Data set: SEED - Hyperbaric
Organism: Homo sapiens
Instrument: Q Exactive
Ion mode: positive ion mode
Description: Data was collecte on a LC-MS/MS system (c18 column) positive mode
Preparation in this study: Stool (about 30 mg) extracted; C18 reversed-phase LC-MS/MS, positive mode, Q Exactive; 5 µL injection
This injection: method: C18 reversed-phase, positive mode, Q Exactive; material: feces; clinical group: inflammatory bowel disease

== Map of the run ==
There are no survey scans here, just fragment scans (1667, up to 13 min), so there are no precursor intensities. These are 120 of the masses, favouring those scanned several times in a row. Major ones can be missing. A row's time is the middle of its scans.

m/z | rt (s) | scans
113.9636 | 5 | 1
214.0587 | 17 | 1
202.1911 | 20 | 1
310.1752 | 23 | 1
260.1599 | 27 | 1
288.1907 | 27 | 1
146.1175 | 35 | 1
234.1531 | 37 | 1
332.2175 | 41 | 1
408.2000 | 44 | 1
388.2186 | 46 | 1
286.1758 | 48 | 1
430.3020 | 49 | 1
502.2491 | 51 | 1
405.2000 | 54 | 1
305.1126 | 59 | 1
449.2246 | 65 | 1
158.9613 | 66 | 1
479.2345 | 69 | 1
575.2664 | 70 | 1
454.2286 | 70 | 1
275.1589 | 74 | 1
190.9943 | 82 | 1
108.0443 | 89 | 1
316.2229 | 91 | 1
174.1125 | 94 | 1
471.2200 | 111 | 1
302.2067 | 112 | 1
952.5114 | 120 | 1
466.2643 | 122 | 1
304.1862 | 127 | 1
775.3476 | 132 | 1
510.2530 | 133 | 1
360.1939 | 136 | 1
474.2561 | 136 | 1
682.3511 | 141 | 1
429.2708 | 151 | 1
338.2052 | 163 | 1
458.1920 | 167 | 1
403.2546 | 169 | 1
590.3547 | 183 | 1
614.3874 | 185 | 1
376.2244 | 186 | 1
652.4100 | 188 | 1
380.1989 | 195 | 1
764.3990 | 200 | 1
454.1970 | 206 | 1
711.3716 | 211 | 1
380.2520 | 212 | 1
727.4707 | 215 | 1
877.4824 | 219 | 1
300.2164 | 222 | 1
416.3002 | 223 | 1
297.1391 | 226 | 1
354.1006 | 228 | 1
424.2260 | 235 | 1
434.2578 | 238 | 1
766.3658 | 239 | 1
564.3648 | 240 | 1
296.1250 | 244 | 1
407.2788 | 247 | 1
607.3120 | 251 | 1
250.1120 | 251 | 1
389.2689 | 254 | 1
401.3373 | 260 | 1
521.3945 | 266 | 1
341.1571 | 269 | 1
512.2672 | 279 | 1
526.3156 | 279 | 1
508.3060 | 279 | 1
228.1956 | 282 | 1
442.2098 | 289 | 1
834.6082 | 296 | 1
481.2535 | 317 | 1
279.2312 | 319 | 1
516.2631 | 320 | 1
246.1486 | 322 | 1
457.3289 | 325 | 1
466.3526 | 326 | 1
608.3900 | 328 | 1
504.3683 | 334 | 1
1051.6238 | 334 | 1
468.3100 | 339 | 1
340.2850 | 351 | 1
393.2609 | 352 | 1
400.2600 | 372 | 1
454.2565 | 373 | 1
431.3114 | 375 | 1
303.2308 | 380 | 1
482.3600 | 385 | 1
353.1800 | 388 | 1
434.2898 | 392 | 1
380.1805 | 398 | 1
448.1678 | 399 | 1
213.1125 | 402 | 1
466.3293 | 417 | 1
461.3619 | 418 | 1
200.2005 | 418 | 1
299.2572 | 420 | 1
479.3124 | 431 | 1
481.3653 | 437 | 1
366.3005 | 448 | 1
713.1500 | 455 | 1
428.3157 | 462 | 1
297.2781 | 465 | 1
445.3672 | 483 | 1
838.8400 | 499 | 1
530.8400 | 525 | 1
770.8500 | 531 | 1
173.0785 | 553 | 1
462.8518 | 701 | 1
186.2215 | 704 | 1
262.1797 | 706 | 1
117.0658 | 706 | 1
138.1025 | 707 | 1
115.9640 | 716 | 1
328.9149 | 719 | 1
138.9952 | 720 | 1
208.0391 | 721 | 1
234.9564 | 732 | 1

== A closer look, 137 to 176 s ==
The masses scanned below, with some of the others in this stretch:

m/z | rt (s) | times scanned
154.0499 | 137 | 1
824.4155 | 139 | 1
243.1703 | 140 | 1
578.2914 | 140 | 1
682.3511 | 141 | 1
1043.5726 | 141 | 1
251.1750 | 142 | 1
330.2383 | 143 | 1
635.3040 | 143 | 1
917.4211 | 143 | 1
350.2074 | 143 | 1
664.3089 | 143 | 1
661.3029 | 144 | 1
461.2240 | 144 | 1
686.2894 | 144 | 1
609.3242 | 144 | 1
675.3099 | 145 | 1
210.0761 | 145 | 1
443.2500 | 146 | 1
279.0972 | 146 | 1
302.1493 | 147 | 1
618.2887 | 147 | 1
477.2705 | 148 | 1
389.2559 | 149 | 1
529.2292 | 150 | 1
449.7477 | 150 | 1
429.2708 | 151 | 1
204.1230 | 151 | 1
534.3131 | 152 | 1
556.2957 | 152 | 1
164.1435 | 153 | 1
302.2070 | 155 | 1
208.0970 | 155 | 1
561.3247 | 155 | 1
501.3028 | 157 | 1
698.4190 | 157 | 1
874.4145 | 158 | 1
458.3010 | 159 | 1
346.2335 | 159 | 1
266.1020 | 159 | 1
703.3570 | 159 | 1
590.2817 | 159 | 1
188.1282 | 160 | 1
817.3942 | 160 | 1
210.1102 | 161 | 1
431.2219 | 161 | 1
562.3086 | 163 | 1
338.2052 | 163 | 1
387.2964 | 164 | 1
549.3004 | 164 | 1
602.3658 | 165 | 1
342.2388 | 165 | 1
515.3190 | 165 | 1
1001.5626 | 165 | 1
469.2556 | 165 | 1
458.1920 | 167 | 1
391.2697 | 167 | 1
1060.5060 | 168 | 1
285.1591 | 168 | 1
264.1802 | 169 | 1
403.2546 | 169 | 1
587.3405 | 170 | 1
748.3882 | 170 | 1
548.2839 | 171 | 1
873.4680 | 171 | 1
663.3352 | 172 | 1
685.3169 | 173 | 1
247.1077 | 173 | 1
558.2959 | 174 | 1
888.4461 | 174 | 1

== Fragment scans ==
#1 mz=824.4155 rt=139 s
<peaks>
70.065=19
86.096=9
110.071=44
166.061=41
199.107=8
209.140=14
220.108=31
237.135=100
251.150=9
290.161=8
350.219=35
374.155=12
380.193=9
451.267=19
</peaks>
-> Low-mass fragments fit 110.071 C5H8N3+, 86.096 C5H12N+, 70.065 C4H8N+. Often a marker: 110.071 (histidine immonium), 70.065 (proline immonium); isomers are possible. No confident formula. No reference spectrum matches.

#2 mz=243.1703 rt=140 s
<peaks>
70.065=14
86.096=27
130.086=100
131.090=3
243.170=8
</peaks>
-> C12H23N2O3+; most likely C12H22N2O3 as [M+H]+. No structure assigned. (p = 0.98).
Peaks: 243.170 = precursor; 130.086 = C6H12NO2+; 86.096 = C5H12N+; 70.065 = C4H8N+

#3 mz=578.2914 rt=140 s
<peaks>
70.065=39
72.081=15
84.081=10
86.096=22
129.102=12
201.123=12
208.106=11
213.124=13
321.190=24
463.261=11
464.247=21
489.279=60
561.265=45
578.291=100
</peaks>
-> The ion is C24H41N7NaO8+. Another ion of the same compound would help confirm this. (p = 0.90).
Peaks: 578.291 = precursor; 561.265 = C24H38N6NaO8+ (loss of NH3); 489.279 = C22H38N6NaO5+ (loss of C2H3NO3); 213.124 = C10H17N2O3+; 208.106 = C8H15N3NaO2+; 201.123 = C9H17N2O3+; 129.102 = C6H13N2O+; 86.096 = C5H12N+; 84.081 = C5H10N+; 72.081 = C4H10N+; 70.065 = C4H8N+

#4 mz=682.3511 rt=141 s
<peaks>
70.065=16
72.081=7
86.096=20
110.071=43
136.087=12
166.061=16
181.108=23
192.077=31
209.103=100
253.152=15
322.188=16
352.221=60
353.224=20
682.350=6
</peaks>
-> Low-mass fragments fit 136.087 C7H10N3+, 110.071 C5H8N3+, 86.096 C5H12N+, 72.081 C4H10N+, 70.065 C4H8N+. Often a marker: 110.071 (histidine immonium), 86.096 (leucine or isoleucine immonium), 70.065 (proline immonium); isomers are possible. Formula candidates: C28H52N5O14+ 0.09. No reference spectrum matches.

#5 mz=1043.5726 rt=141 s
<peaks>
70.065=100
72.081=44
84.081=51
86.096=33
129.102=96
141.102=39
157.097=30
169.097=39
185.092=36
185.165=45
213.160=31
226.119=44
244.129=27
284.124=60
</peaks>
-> Low-mass fragments fit 169.097 C8H13N2O2+, 157.097 C7H13N2O2+, 141.102 C7H13N2O+, 129.102 C6H13N2O+, 86.096 C5H12N+, 84.081 C5H10N+, 72.081 C4H10N+, 70.065 C4H8N+. Often a marker: 86.096 (leucine or isoleucine immonium), 84.081 (lysine or pipecolate immonium), 70.065 (proline immonium); isomers are possible. No confident formula. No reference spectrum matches.

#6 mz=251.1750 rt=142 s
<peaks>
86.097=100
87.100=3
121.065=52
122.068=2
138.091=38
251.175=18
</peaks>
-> C14H23N2O2+; most likely C14H22N2O2 as [M+H]+. No structure assigned. (p = 1.00).
Peaks: 251.175 = precursor; 138.091 = C8H12NO+; 121.065 = C8H9O+; 86.097 = C5H12N+

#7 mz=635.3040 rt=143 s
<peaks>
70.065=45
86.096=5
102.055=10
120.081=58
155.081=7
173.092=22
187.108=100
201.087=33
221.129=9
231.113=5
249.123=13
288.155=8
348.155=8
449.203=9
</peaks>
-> C29H43N6O10+; most likely C29H42N6O10 as [M+H]+. No structure assigned. (p = 0.99).
Structure candidates for C29H42N6O10 [M+H]+, most likely first: CC(N)C(=O)NC(CCC(=O)O)C(=O)NC(Cc1ccccc1)C(=O)NC(C(=O)N1CCCC1C(=O)NC(C)C(=O)O)C(C)O (in silico): 14%; something else: 86%
Peaks: 449.203 = C21H29N4O7+; 348.155 = C17H22N3O5+; 288.155 = C12H22N3O5+; 249.123 = C13H17N2O3+; 231.113 = C13H15N2O2+; 221.129 = C12H17N2O2+; 201.087 = C8H13N2O4+; 187.108 = C8H15N2O3+; 173.092 = C7H13N2O3+; 155.081 = C7H11N2O2+; 120.081 = C8H10N+; 102.055 = C4H8NO2+; 86.096 = C5H12N+; 70.065 = C4H8N+

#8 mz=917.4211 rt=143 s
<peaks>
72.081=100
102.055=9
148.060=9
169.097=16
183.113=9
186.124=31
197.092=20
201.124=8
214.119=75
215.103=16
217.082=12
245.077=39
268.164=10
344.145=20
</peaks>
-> Low-mass fragments fit 169.097 C8H13N2O2+, 102.055 C4H8NO2+, 72.081 C4H10N+. No confident formula. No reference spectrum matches.

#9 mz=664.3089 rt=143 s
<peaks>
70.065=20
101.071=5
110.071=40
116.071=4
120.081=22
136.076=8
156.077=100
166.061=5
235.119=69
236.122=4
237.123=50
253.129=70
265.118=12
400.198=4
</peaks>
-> C33H42N7O8+; most likely C33H41N7O8 as [M+H]+. No structure assigned. (p = 0.98). Class: Polypeptides.
Structure candidates for C33H41N7O8 [M+H]+, most likely first: CC(O)C(N)C(=O)NC(Cc1ccc(O)cc1)C(=O)NC(Cc1ccccc1)C(=O)N1CCCC1C(=O)NC(Cc1cnc[nH]1)C(=O)O (in silico): 21%; something else: 79%
Peaks: 265.118 = C13H17N2O4+; 253.129 = C11H17N4O3+; 237.123 = C12H17N2O3+; 235.119 = C11H15N4O2+; 166.061 = C7H8N3O2+; 156.077 = C6H10N3O2+; 136.076 = C8H10NO+; 120.081 = C8H10N+; 116.071 = C5H10NO2+; 110.071 = C5H8N3+; 101.071 = C4H9N2O+; 70.065 = C4H8N+

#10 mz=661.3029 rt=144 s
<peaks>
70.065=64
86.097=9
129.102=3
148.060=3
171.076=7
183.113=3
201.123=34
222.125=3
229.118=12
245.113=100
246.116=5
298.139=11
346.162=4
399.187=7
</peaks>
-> C27H45N6O13+; most likely C27H44N6O13 as [M+H]+. No structure assigned. (p = 0.99).
Structure candidates for C27H44N6O13 [M+H]+, most likely first: CC(C)CC(NC(=O)C(N)CC(=O)O)C(=O)NC(CO)C(=O)NC(C(=O)N1CCCC1C(=O)NC(CCC(=O)O)C(=O)O)C(C)O (in silico): 12%; something else: 88%
Peaks: 298.139 = C13H20N3O5+; 245.113 = C10H17N2O5+; 229.118 = C10H17N2O4+; 201.123 = C9H17N2O3+; 171.076 = C7H11N2O3+; 86.097 = C5H12N+; 70.065 = C4H8N+

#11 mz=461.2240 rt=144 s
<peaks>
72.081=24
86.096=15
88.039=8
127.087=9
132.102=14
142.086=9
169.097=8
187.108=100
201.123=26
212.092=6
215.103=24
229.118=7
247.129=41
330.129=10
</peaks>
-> C19H33N4O9+; most likely C19H32N4O9 as [M+H]+. No structure assigned. (p = 0.99). Class: Polypeptides.
Peaks: 330.129 = C13H20N3O7+; 247.129 = C10H19N2O5+; 229.118 = C10H17N2O4+; 215.103 = C9H15N2O4+; 212.092 = C10H14NO4+; 201.123 = C9H17N2O3+; 187.108 = C8H15N2O3+; 169.097 = C8H13N2O2+; 142.086 = C7H12NO2+; 132.102 = C6H14NO2+; 127.087 = C6H11N2O+; 88.039 = C3H6NO2+; 86.096 = C5H12N+; 72.081 = C4H10N+

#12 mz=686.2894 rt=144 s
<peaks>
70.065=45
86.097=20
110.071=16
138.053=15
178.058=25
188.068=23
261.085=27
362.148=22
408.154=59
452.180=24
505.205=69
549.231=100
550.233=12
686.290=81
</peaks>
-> Comes out with scan 9, and the two masses fit one molecule, C33H41N7O8, as [M+H]+ there and [M+Na]+ here. That would make the ion C33H41N7NaO8+.
Peaks: 686.290 = precursor; 362.148 = C19H21N3NaO3+; 261.085 = C11H14N2NaO4+; 178.058 = C6H9N3NaO2+; 110.071 = C5H8N3+; 86.097 = C5H12N+; 70.065 = C4H8N+

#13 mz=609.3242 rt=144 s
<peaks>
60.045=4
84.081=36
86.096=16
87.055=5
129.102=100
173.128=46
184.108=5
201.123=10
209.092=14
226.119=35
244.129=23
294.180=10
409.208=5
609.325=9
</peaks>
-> C28H45N6O9+; most likely C28H44N6O9 as [M+H]+. No structure assigned. (p = 0.98).
Peaks: 609.325 = precursor; 409.208 = C19H29N4O6+; 294.180 = C15H24N3O3+; 244.129 = C10H18N3O4+; 226.119 = C10H16N3O3+; 209.092 = C10H13N2O3+; 201.123 = C9H17N2O3+; 184.108 = C8H14N3O2+; 173.128 = C8H17N2O2+; 129.102 = C6H13N2O+; 87.055 = C3H7N2O+; 86.096 = C5H12N+; 84.081 = C5H10N+

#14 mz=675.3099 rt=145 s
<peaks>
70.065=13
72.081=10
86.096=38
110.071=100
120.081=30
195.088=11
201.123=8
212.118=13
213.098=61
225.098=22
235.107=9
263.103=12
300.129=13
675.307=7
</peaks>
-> Low-mass fragments fit 120.081 C8H10N+, 110.071 C5H8N3+, 86.096 C5H12N+, 72.081 C4H10N+, 70.065 C4H8N+. Often a marker: 120.081 (phenylalanine immonium), 110.071 (histidine immonium), 86.096 (leucine or isoleucine immonium); isomers are possible. No confident formula. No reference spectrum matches.

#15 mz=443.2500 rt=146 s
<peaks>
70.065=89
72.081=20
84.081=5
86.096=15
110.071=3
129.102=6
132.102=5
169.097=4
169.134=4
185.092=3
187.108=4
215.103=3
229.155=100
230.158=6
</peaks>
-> C20H35N4O7+; most likely C20H34N4O7 as [M+H]+. No structure assigned. (p = 0.97).
Structure candidates for C20H34N4O7 [M+H]+, most likely first: CC(C)CC(NC(=O)C1CCCN1C(=O)C(NC(=O)C(N)CC(=O)O)C(C)C)C(=O)O (in silico): 7%; CCC(C)C(NC(=O)C1CCCN1C(=O)C(NC(=O)C(N)CC(=O)O)C(C)C)C(=O)O (in silico): 4%; something else: 89%
Peaks: 229.155 = C11H21N2O3+; 169.134 = C9H17N2O+; 169.097 = C8H13N2O2+; 132.102 = C6H14NO2+; 129.102 = C6H13N2O+; 86.096 = C5H12N+; 84.081 = C5H10N+; 72.081 = C4H10N+; 70.065 = C4H8N+

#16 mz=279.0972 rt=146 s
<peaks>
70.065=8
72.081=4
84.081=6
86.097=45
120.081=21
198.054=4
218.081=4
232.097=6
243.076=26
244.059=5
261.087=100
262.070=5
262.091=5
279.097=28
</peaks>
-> The ion is C13H15N2O5+. (p = 0.99).
Peaks: 279.097 = precursor; 261.087 = C13H13N2O4+ (loss of H2O); 243.076 = C13H11N2O3+ (loss of 2 H2O); 218.081 = C12H12NO3+ (loss of CH3NO2); 198.054 = C12H8NO2+; 120.081 = C8H10N+; 84.081 = C5H10N+; 72.081 = C4H10N+; 70.065 = C4H8N+

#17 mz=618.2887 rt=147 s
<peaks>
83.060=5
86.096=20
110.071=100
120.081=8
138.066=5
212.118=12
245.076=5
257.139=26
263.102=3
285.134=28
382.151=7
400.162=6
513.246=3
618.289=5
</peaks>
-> C28H40N7O9+; most likely C28H39N7O9 as [M+H]+. No structure assigned. (p = 0.99). Class: Polypeptides.
Peaks: 618.289 = precursor; 245.076 = C9H13N2O6+; 212.118 = C13H14N3+; 138.066 = C6H8N3O+; 120.081 = C8H10N+; 110.071 = C5H8N3+; 86.096 = C5H12N+; 83.060 = C4H7N2+

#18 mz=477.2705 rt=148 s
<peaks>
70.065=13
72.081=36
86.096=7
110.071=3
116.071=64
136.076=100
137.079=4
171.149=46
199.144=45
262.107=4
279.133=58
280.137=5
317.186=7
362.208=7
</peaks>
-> C24H37N4O6+; most likely C24H36N4O6 as [M+H]+. No structure assigned. (p = 0.99).
Structure candidates for C24H36N4O6 [M+H]+, most likely first: CC(C)C(N)C(=O)NC(C(=O)NC(Cc1ccc(O)cc1)C(=O)N1CCCC1C(=O)O)C(C)C (in silico): 19%; something else: 81%
Peaks: 362.208 = C19H28N3O4+; 317.186 = C18H25N2O3+; 279.133 = C14H19N2O4+; 262.107 = C14H16NO4+; 199.144 = C10H19N2O2+; 171.149 = C9H19N2O+; 136.076 = C8H10NO+; 116.071 = C5H10NO2+; 86.096 = C5H12N+; 72.081 = C4H10N+; 70.065 = C4H8N+

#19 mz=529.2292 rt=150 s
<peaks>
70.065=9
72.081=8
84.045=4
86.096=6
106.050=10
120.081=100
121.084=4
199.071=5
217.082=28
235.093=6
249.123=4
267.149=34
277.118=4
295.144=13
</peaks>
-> C26H33N4O8+; most likely C26H32N4O8 as [M+H]+. No structure assigned. (p = 0.96).
Structure candidates for C26H32N4O8 [M+H]+, most likely first: NC(Cc1ccccc1)C(=O)NC(Cc1ccccc1)C(=O)NC(CCC(=O)O)C(=O)NC(CO)C(=O)O (in silico): 19%; something else: 81%
Peaks: 295.144 = C18H19N2O2+; 277.118 = C14H17N2O4+; 267.149 = C17H19N2O+; 235.093 = C8H15N2O6+; 217.082 = C8H13N2O5+; 199.071 = C8H11N2O4+; 120.081 = C8H10N+; 106.050 = C3H8NO3+; 86.096 = C5H12N+; 72.081 = C4H10N+; 70.065 = C4H8N+

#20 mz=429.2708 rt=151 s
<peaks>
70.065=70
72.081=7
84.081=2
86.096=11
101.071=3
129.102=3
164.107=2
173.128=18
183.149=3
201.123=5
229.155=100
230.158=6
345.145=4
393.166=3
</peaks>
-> C20H37N4O6+; most likely C20H36N4O6 as [M+H]+. No structure assigned. (p = 0.99).
Structure candidates for C20H36N4O6 [M+H]+, most likely first: CCC(C)C(NC(=O)C1CCCN1C(=O)C(NC(=O)C(N)C(C)O)C(C)C)C(=O)O (in silico): 9%; CC(C)CC(NC(=O)C1CCCN1C(=O)C(NC(=O)C(N)C(C)O)C(C)C)C(=O)O (in silico): 3%; something else: 88%
Peaks: 229.155 = C11H21N2O3+; 201.123 = C9H17N2O3+; 173.128 = C8H17N2O2+; 86.096 = C5H12N+; 72.081 = C4H10N+; 70.065 = C4H8N+

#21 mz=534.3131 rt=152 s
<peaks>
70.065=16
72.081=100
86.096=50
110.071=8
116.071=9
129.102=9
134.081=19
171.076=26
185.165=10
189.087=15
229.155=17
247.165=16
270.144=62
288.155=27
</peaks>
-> Formula candidates: C23H44N5O9+ 0.51. If right, neutral C23H43N5O9, [M+H]+. If C23H44N5O9+: assigned product ions: 288.155 C12H22N3O5+, 270.144 C12H20N3O4+, 247.165 C11H23N2O4+, 229.155 C11H21N2O3+, 189.087 C7H13N2O4+, 185.165 C10H21N2O+, 171.076 C7H11N2O3+, 134.081 C5H12NO3+, 129.102 C6H13N2O+, 116.071 C5H10NO2+, 110.071 C5H8N3+, 86.096 C5H12N+, 72.081 C4H10N+, 70.065 C4H8N+. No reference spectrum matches.

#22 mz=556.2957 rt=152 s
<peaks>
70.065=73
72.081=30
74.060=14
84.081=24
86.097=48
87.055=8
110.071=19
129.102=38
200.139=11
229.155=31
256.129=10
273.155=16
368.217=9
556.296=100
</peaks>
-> Low-mass fragments fit 129.102 C6H13N2O+, 110.071 C5H8N3+, 87.055 C3H7N2O+, 86.097 C5H12N+, 84.081 C5H10N+, 74.060 C3H8NO+, 72.081 C4H10N+, 70.065 C4H8N+. Often a marker: 110.071 (histidine immonium), 86.097 (leucine or isoleucine immonium), 84.081 (lysine or pipecolate immonium); isomers are possible. No confident formula. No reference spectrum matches.

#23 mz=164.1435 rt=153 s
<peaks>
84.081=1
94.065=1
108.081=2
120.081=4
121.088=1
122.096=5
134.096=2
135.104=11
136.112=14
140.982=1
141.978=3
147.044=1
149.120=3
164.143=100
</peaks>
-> C11H18N+; most likely C11H17N as [M+H]+. No structure assigned. (p = 0.97).
Peaks: 164.143 = precursor; 149.120 = C10H15N+•; 136.112 = C9H14N+ (loss of C2H4); 135.104 = C9H13N+•; 134.096 = C9H12N+ (loss of C2H6); 122.096 = C8H12N+ (loss of C3H6); 120.081 = C8H10N+ (loss of C3H8); 108.081 = C7H10N+ (loss of C4H8); 94.065 = C6H8N+ (loss of C5H10); 84.081 = C5H10N+ (loss of C6H8)

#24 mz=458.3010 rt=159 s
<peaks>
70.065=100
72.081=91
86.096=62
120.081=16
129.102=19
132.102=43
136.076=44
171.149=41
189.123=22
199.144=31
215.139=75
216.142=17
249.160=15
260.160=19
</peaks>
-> Formula candidates: C26H40N3O4+ 0.62. If right, neutral C26H39N3O4, [M+H]+. If C26H40N3O4+: fragments: 260.160 C11H22N3O4+, 249.160 C14H21N2O2+, 215.139 C10H19N2O3+, 199.144 C10H19N2O2+, 189.123 C8H17N2O3+, 171.149 C9H19N2O+, 136.076 C8H10NO+, 132.102 C6H14NO2+, 129.102 C6H13N2O+, 120.081 C8H10N+, 86.096 C5H12N+, 72.081 C4H10N+, 70.065 C4H8N+. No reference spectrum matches.

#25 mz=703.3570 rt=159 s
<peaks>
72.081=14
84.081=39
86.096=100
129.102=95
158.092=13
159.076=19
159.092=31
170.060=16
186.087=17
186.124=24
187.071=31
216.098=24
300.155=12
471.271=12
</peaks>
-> Low-mass fragments fit 159.092 C10H11N2+, 159.076 C6H11N2O3+, 158.092 C6H12N3O2+, 129.102 C6H13N2O+, 86.096 C5H12N+, 84.081 C5H10N+, 72.081 C4H10N+. Often a marker: 159.092 (tryptophan immonium), 86.096 (leucine or isoleucine immonium), 84.081 (lysine or pipecolate immonium); isomers are possible. No confident formula. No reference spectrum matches.

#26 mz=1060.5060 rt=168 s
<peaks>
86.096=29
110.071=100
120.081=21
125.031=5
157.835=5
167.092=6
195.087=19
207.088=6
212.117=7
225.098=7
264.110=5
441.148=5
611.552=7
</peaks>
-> Low-mass fragments fit 120.081 C8H10N+, 110.071 C5H8N3+, 86.096 C5H12N+. Often a marker: 120.081 (phenylalanine immonium), 110.071 (histidine immonium), 86.096 (leucine or isoleucine immonium); isomers are possible. No confident formula. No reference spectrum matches.

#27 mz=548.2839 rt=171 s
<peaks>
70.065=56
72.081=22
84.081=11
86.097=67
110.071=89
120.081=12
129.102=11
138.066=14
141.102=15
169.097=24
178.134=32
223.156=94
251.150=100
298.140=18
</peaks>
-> Low-mass fragments fit 169.097 C8H13N2O2+, 141.102 C7H13N2O+, 138.066 C6H8N3O+, 129.102 C6H13N2O+, 120.081 C8H10N+, 110.071 C5H8N3+, 86.097 C5H12N+, 84.081 C5H10N+, 72.081 C4H10N+, 70.065 C4H8N+. Often a marker: 110.071 (histidine immonium), 86.097 (leucine or isoleucine immonium), 70.065 (proline immonium); isomers are possible. No confident formula. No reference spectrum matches.

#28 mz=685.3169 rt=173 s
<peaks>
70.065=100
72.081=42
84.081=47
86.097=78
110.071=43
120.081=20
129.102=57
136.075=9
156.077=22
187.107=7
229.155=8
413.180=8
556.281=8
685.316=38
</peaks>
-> Ion formula probably C32H49N2O14+. Another ion of the same compound would help confirm this. (p = 0.67).
Peaks: 685.316 = precursor; 413.180 = C20H29O9+; 229.155 = C11H21N2O3+; 187.107 = C8H15N2O3+; 136.075 = C8H10NO+; 129.102 = C6H13N2O+; 120.081 = C8H10N+; 86.097 = C5H12N+; 84.081 = C5H10N+; 72.081 = C4H10N+; 70.065 = C4H8N+

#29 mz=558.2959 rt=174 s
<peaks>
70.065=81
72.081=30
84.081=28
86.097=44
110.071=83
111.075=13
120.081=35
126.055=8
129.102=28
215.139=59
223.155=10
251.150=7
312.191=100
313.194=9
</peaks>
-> Low-mass fragments fit 129.102 C6H13N2O+, 126.055 C6H8NO2+, 120.081 C8H10N+, 110.071 C5H8N3+, 86.097 C5H12N+, 84.081 C5H10N+, 72.081 C4H10N+, 70.065 C4H8N+. Often a marker: 120.081 (phenylalanine immonium), 110.071 (histidine immonium), 86.097 (leucine or isoleucine immonium); isomers are possible. Formula candidates: C33H40N3O5+ 0.27. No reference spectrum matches.

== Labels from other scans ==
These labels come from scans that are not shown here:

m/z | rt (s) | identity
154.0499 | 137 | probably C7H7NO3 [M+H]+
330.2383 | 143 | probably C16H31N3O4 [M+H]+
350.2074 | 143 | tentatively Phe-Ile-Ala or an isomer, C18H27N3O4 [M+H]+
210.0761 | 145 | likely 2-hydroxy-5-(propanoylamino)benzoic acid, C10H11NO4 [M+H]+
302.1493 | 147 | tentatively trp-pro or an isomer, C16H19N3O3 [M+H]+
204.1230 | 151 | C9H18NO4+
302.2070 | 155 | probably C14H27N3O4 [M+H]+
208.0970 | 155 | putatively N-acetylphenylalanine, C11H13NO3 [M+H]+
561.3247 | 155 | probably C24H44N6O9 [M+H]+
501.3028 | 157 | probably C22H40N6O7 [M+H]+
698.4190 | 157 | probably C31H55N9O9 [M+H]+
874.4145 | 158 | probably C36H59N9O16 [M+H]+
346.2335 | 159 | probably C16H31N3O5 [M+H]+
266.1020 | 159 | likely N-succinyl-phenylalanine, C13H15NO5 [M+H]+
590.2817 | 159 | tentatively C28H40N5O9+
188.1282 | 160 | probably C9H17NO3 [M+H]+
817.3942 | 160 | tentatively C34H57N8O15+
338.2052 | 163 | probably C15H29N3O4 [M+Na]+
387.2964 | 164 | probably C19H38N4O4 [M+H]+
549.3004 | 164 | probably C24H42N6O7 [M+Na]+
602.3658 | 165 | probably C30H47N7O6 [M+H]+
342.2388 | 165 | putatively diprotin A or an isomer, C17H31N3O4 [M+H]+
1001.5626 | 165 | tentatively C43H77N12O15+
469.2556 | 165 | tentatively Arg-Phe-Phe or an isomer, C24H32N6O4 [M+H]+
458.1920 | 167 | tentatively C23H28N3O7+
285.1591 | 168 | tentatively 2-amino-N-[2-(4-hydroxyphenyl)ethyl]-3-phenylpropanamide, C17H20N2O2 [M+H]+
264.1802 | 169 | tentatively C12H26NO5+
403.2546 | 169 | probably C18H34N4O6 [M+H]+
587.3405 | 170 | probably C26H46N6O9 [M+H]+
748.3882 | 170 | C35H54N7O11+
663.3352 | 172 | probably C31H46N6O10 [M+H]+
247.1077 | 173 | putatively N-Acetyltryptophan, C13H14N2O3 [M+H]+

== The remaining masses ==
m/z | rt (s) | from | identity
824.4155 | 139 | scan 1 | unassigned
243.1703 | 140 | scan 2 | probably C12H22N2O3 [M+H]+
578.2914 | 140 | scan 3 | probably C24H41N7NaO8+
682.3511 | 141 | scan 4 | unassigned
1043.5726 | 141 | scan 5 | unassigned
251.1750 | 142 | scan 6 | probably C14H22N2O2 [M+H]+
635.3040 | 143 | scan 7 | probably C29H42N6O10 [M+H]+
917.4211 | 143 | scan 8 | unassigned
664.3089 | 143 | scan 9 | probably C33H41N7O8 [M+H]+
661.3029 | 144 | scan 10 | probably C27H44N6O13 [M+H]+
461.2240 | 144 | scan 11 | probably C19H32N4O9 [M+H]+
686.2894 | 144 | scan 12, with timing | probably [M+Na]+ of the molecule that gives 664.3089 (C33H41N7O8)
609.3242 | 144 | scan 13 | probably C28H44N6O9 [M+H]+
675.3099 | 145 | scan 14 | unassigned
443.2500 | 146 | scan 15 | probably C20H34N4O7 [M+H]+
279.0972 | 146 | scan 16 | C13H15N2O5+
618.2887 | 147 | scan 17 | probably C28H39N7O9 [M+H]+
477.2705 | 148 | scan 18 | probably C24H36N4O6 [M+H]+
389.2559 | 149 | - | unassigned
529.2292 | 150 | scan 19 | probably C26H32N4O8 [M+H]+
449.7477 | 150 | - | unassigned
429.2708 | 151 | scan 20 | probably C20H36N4O6 [M+H]+
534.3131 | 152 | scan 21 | unassigned
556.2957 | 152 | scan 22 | unassigned
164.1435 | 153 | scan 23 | probably C11H17N [M+H]+
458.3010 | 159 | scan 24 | unassigned
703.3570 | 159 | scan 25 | unassigned
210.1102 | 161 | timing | probably [M+Na]+ of the molecule that gives 188.1282 (C9H17NO3)
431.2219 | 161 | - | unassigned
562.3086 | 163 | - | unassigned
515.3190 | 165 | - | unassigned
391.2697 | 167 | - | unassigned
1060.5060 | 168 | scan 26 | unassigned
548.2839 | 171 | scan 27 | unassigned
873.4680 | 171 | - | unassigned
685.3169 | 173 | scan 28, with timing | tentatively C32H49N2O14+, though it may just be [M+Na]+ of the molecule that gives 663.3352 (C31H46N6O10)
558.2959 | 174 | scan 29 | unassigned
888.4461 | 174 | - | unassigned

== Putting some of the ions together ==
- At 143 s, 2 masses probably come from one molecule, C33H41N7O8: 664.3089 [M+H]+ and 686.2894 [M+Na]+.
- At 160 s, 2 masses probably come from one molecule, C9H17NO3: 188.1282 [M+H]+ and 210.1102 [M+Na]+.